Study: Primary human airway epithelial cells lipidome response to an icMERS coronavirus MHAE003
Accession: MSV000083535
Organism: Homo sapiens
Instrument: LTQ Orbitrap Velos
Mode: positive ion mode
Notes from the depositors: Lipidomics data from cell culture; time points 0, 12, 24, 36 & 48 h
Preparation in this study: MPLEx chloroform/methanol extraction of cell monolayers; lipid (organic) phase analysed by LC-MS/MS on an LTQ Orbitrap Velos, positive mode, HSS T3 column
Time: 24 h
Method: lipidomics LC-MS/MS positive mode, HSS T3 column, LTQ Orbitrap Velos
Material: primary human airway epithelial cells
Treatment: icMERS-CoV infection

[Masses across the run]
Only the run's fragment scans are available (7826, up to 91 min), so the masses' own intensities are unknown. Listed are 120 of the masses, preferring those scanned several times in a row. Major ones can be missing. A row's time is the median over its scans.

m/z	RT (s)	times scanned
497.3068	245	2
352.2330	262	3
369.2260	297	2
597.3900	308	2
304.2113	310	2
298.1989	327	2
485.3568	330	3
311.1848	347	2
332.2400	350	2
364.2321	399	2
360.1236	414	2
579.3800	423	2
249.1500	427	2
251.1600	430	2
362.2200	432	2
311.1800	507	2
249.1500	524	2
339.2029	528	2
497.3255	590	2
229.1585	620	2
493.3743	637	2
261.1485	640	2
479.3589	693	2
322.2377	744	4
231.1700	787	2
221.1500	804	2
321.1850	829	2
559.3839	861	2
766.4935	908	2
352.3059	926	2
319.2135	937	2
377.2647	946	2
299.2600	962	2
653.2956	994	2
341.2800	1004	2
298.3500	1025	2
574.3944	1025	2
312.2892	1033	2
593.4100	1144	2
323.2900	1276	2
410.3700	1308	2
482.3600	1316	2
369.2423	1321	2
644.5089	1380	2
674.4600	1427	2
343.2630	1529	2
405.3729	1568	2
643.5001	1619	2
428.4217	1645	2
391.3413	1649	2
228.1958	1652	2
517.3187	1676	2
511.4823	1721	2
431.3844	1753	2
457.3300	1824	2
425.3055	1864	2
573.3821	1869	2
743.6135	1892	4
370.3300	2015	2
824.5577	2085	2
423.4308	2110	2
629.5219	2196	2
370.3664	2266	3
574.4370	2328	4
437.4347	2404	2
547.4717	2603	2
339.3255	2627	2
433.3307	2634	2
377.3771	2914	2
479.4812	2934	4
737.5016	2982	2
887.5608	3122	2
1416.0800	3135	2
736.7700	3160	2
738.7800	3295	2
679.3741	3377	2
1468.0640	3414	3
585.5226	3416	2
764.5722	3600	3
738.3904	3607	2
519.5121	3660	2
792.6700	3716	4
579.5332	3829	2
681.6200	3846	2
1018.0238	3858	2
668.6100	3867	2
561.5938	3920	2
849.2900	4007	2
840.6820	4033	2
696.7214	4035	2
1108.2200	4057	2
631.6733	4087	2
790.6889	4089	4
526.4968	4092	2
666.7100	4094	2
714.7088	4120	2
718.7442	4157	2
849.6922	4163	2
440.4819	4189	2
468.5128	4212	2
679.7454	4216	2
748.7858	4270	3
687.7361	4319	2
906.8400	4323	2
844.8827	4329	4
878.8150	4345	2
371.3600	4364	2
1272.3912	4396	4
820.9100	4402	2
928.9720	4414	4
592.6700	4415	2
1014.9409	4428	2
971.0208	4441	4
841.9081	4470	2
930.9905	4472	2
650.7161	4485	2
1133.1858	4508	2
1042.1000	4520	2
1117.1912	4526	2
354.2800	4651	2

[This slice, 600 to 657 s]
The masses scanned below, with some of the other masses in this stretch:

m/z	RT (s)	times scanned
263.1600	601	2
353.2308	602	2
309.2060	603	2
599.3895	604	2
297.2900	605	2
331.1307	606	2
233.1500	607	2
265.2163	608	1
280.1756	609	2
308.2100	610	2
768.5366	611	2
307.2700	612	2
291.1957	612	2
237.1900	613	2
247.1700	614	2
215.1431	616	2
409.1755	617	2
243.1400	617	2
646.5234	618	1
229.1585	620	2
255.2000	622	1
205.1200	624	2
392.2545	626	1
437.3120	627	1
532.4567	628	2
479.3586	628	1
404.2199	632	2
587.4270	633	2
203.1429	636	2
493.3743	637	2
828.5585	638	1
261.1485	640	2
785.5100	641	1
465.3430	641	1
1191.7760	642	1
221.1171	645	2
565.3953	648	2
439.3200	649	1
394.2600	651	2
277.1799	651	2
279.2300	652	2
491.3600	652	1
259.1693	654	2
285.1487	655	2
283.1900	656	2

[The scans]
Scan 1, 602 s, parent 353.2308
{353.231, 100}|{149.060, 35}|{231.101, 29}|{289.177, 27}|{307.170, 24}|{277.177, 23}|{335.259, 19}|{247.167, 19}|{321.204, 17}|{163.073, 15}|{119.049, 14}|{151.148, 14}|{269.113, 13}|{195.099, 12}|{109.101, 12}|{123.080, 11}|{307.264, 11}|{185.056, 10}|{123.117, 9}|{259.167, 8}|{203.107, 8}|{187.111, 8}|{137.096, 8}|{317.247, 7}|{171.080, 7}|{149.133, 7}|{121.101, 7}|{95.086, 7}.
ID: Losses from the precursor: CH4O to 321.204. By mass alone: 151.148 C11H19+, 149.133 C11H17+, 123.117 C9H15+, 121.101 C9H13+, 109.101 C8H13+, 95.086 C7H11+.

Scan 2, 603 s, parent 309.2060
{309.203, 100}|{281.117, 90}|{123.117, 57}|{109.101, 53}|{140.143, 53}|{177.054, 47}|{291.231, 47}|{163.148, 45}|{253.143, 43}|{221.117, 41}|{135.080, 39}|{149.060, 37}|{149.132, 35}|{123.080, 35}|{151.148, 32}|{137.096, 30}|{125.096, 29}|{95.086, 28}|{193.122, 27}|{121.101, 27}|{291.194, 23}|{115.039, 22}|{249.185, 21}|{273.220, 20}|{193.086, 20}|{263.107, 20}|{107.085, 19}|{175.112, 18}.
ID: Best ion formula, uncertain: C18H29O4+. This scan alone may not settle the call.
Peak assignments:
- 309.203: precursor
- 253.143: C14H21O4+
- 249.185: C16H25O2+
- 221.117: C13H17O3+
- 193.122: C12H17O2+
- 193.086: C11H13O3+
- 175.112: C12H15O+
- 163.148: C12H19+
- 151.148: C11H19+
- 149.132: C11H17+
- 149.060: C9H9O2+
- 137.096: C9H13O+
- 135.080: C9H11O+
- 125.096: C8H13O+
- 123.117: C9H15+
- 123.080: C8H11O+
- 121.101: C9H13+
- 115.039: C5H7O3+
- 109.101: C8H13+
- 107.085: C8H11+
- 95.086: C7H11+

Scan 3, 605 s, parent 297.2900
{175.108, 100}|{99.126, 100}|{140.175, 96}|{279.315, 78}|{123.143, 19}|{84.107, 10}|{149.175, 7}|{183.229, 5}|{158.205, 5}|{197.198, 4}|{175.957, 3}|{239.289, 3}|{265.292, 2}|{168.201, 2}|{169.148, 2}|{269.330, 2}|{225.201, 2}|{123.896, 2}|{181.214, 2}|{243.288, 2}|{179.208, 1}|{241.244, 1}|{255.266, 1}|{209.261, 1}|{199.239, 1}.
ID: Best ion formula, uncertain: C18H37N2O+. This scan alone may not settle the call. Much of the strong signal is not assigned to this ion.

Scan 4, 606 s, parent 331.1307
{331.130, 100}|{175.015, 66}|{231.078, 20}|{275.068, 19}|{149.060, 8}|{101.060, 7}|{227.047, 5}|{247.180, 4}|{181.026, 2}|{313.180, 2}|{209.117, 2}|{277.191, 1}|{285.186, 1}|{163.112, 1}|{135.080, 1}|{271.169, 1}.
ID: Best ion formula, uncertain: C15H24O6P+.
Candidates for C15H23O6P [M+H]+, with the chance of each:
- CCCCOP(=O)(OCC1(CO)COC1)Oc1ccccc1 (in silico): 0.15
- something else: 0.85
Peak assignments:
- 331.130: precursor
- 275.068: C11H16O6P+
- 231.078: C10H16O4P+
- 227.047: C10H12O4P+
- 175.015: C6H8O4P+
- 149.060: C9H9O2+
- 101.060: C5H9O2+

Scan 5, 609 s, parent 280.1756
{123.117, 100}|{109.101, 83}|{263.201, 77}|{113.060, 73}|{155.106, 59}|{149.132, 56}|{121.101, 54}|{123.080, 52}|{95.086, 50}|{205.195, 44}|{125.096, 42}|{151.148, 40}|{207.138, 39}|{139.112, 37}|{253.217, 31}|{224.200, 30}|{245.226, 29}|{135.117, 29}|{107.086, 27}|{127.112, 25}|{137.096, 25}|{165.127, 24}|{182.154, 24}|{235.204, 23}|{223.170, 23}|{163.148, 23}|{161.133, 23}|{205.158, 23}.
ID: By mass alone: 127.112 C8H15O+.

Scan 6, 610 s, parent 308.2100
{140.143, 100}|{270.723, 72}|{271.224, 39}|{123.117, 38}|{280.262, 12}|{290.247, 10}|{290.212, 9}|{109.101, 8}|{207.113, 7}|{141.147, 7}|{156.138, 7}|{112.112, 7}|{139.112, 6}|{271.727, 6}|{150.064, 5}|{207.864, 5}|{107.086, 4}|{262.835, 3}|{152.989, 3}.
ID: By mass alone: 140.143 C9H18N+, 123.117 C9H15+, 112.112 C7H14N+, 109.101 C8H13+.

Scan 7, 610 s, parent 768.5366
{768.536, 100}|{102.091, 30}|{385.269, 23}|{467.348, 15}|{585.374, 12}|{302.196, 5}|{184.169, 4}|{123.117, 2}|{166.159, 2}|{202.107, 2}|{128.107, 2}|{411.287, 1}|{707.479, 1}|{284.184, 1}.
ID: By mass alone: 166.159 C11H20N+, 123.117 C9H15+.

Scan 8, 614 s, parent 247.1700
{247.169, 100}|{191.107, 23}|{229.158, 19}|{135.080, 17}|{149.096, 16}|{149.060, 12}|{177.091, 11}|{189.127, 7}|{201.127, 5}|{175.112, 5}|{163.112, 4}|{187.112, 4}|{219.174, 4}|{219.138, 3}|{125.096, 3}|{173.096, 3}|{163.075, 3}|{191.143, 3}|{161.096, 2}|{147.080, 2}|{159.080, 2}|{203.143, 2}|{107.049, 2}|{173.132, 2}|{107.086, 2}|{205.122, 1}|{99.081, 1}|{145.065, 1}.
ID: Ion formula C16H23O2+; adduct and structure open.
Peak assignments:
- 247.169: precursor
- 229.158: C16H21O+
- 219.174: C15H23O+
- 219.138: C14H19O2+
- 205.122: C13H17O2+
- 203.143: C14H19O+
- 201.127: C14H17O+
- 191.143: C13H19O+
- 191.107: C12H15O2+
- 189.127: C13H17O+
- 187.112: C13H15O+
- 177.091: C11H13O2+
- 175.112: C12H15O+
- 173.132: C13H17+
- 173.096: C12H13O+
- 163.112: C11H15O+
- 163.075: C10H11O2+
- 161.096: C11H13O+
- 159.080: C11H11O+
- 149.096: C10H13O+
- 149.060: C9H9O2+
- 147.080: C10H11O+
- 145.065: C10H9O+
- 135.080: C9H11O+
- 125.096: C8H13O+
- 107.086: C8H11+
- 107.049: C7H7O+
- 99.081: C6H11O+

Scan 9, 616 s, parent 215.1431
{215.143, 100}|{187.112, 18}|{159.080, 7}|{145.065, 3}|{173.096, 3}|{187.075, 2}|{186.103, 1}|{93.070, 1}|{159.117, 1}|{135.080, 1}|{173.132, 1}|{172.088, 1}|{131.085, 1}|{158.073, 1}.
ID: Ion formula C15H19O+; adduct and structure open.
Peak assignments:
- 215.143: precursor
- 187.112: C13H15O+
- 173.096: C12H13O+
- 159.117: C12H15+
- 159.080: C11H11O+
- 145.065: C10H9O+
- 135.080: C9H11O+
- 93.070: C7H9+

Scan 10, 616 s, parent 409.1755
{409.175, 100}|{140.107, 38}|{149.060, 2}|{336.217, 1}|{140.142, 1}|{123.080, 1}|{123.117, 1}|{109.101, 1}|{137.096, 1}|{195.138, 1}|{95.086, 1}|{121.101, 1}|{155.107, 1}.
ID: Formula candidates: C23H25N2O5+ 0.59. Top candidate: [M+H]+ of C23H24N2O5. If C23H25N2O5+: fragment formulas: 149.060 C9H9O2+, 140.107 C8H14NO+.

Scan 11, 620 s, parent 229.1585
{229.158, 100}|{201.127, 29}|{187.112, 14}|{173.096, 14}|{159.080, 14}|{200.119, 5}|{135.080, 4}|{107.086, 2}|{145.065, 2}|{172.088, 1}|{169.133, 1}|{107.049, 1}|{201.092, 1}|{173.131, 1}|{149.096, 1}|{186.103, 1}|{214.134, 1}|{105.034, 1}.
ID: Ion formula C16H21O+; adduct and structure open.
Peak assignments:
- 229.158: precursor
- 201.127: C14H17O+
- 200.119: C14H16O+•
- 187.112: C13H15O+
- 173.096: C12H13O+
- 159.080: C11H11O+
- 145.065: C10H9O+
- 135.080: C9H11O+
- 107.086: C8H11+

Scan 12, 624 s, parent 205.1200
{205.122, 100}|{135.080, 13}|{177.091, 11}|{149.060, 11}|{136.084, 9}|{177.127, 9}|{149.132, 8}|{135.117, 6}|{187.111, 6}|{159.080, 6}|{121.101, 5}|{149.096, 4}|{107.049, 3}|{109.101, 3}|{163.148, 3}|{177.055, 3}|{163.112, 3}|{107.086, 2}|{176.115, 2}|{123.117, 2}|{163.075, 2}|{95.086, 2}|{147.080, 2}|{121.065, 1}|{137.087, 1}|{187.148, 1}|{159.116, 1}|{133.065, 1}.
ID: C13H17O2+; most likely C13H16O2 as [M+H]+. No structure assigned.
Peak assignments:
- 205.122: precursor
- 187.111: C13H15O+
- 177.127: C12H17O+
- 177.091: C11H13O2+
- 163.112: C11H15O+
- 163.075: C10H11O2+
- 159.116: C12H15+
- 159.080: C11H11O+
- 149.132: C11H17+
- 149.096: C10H13O+
- 149.060: C9H9O2+
- 147.080: C10H11O+
- 135.117: C10H15+
- 135.080: C9H11O+
- 133.065: C9H9O+
- 123.117: C9H15+
- 121.101: C9H13+
- 121.065: C8H9O+
- 109.101: C8H13+
- 107.086: C8H11+
- 107.049: C7H7O+
- 95.086: C7H11+

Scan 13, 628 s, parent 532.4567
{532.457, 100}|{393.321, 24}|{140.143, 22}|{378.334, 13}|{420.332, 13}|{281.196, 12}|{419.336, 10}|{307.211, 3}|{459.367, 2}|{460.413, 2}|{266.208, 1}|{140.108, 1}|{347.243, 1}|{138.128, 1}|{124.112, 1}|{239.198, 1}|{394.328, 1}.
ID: By mass alone: 140.143 C9H18N+, 140.108 C8H14NO+.

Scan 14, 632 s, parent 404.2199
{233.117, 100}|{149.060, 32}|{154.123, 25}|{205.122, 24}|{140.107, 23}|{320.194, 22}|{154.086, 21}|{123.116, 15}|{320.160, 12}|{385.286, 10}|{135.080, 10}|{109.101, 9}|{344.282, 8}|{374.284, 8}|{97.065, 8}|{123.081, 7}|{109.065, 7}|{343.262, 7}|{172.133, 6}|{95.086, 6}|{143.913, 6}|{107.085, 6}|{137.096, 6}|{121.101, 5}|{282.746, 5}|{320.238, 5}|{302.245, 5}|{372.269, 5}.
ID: Formula candidates: C26H30NO3+ 0.10. By mass alone: 123.116 C9H15+, 121.101 C9H13+, 109.101 C8H13+, 109.065 C7H9O+, 107.085 C8H11+, 97.065 C6H9O+, 95.086 C7H11+.

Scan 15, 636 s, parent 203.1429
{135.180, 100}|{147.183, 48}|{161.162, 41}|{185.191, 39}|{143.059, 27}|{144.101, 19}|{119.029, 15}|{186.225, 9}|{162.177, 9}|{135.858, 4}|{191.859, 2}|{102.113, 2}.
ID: Ion formula C14H19O+; adduct and structure open. This scan alone may not settle the call. Much of the strong signal is not assigned to this ion.

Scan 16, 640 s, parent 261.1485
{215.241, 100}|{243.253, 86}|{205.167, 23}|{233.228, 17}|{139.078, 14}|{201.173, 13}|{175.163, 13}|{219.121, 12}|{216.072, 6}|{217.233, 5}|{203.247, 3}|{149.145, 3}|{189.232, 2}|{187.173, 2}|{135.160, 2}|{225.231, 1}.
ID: Ion formula C16H21O3+; adduct and structure open. This scan alone may not settle the call. Much of the strong signal is not assigned to this ion.

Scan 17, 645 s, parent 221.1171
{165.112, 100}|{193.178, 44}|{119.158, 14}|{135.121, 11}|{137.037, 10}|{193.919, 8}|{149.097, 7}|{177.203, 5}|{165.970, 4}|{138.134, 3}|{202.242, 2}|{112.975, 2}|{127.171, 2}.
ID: Ion formula C13H17O3+; adduct and structure open. This scan alone may not settle the call. Much of the strong signal is not assigned to this ion.

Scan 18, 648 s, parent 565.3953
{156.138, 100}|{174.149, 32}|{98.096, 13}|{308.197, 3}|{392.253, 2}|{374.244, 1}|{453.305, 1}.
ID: Formula candidates: C30H53N4O6+ 0.22. By mass alone: 98.096 C6H12N+.

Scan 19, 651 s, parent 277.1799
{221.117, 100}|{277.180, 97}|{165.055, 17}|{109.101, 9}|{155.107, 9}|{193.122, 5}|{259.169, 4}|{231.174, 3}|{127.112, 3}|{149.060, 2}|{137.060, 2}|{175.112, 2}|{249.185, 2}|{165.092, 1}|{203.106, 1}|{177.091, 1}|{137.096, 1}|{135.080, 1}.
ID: Ion formula C17H25O3+; adduct and structure open.
Peak assignments:
- 277.180: precursor
- 221.117: C13H17O3+
- 193.122: C12H17O2+
- 165.055: C9H9O3+
- 155.107: C9H15O2+
- 109.101: C8H13+

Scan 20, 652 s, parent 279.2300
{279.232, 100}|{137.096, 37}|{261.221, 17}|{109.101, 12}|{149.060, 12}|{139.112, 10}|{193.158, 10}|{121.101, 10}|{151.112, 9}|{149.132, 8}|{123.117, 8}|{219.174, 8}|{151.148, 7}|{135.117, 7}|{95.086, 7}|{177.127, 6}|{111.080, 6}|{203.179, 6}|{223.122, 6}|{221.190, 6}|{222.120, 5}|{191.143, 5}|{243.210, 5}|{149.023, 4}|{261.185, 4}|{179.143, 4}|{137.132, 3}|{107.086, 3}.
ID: Ion formula C18H31O2+; adduct and structure open.
Peak assignments:
- 279.232: precursor
- 261.221: C18H29O+
- 243.210: C18H27+
- 221.190: C15H25O+
- 219.174: C15H23O+
- 203.179: C15H23+
- 193.158: C13H21O+
- 191.143: C13H19O+
- 179.143: C12H19O+
- 177.127: C12H17O+
- 151.148: C11H19+
- 151.112: C10H15O+
- 149.132: C11H17+
- 139.112: C9H15O+
- 137.132: C10H17+
- 137.096: C9H13O+
- 135.117: C10H15+
- 123.117: C9H15+
- 121.101: C9H13+
- 111.080: C7H11O+
- 109.101: C8H13+
- 107.086: C8H11+
- 95.086: C7H11+

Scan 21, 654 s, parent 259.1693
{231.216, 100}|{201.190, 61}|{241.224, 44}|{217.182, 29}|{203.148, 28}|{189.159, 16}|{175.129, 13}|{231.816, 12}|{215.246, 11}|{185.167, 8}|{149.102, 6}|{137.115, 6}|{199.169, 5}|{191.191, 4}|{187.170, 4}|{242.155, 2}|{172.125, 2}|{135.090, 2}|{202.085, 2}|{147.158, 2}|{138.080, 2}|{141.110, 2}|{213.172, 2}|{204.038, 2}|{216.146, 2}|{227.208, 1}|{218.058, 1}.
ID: Ion formula C17H23O2+; adduct and structure open. This scan alone may not settle the call. Much of the strong signal is not assigned to this ion.

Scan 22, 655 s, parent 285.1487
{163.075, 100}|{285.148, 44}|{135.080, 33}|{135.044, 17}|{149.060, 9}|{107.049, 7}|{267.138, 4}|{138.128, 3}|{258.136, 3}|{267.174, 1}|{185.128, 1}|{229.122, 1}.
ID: Best ion formula, uncertain: C18H21O3+.
Peak assignments:
- 285.148: precursor
- 163.075: C10H11O2+
- 149.060: C9H9O2+
- 135.080: C9H11O+
- 135.044: C8H7O2+
- 107.049: C7H7O+

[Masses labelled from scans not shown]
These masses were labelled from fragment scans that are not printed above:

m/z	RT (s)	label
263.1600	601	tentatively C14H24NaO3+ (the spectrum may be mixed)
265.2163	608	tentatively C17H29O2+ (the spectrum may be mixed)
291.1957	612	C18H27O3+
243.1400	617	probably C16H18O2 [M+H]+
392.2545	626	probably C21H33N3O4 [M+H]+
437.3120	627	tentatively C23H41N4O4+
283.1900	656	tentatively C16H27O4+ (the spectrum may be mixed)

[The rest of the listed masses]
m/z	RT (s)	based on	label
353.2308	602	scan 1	no label
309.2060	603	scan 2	tentatively C18H29O4+
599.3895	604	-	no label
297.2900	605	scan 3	tentatively C18H37N2O+ (the spectrum may be mixed)
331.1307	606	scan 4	tentatively C15H24O6P+
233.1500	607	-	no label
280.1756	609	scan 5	no label
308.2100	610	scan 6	no label
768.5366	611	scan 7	no label
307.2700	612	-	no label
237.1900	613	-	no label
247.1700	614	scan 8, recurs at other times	C16H23O2+ (perhaps background, or a peak's tail)
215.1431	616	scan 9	C15H19O+
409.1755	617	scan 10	no label
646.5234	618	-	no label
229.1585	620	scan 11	C16H21O+
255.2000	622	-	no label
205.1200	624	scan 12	probably C13H16O2 [M+H]+
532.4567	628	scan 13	no label
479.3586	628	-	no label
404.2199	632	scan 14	no label
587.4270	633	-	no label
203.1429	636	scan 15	probably C14H19O+ (the spectrum may be mixed)
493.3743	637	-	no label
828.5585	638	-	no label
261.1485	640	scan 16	probably C16H21O3+ (the spectrum may be mixed)
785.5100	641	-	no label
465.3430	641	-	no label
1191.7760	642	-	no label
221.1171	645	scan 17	probably C13H17O3+ (the spectrum may be mixed)
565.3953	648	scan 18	no label
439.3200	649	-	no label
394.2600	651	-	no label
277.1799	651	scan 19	C17H25O3+
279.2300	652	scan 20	C18H31O2+
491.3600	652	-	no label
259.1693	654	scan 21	probably C17H23O2+ (the spectrum may be mixed)
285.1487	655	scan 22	tentatively C18H21O3+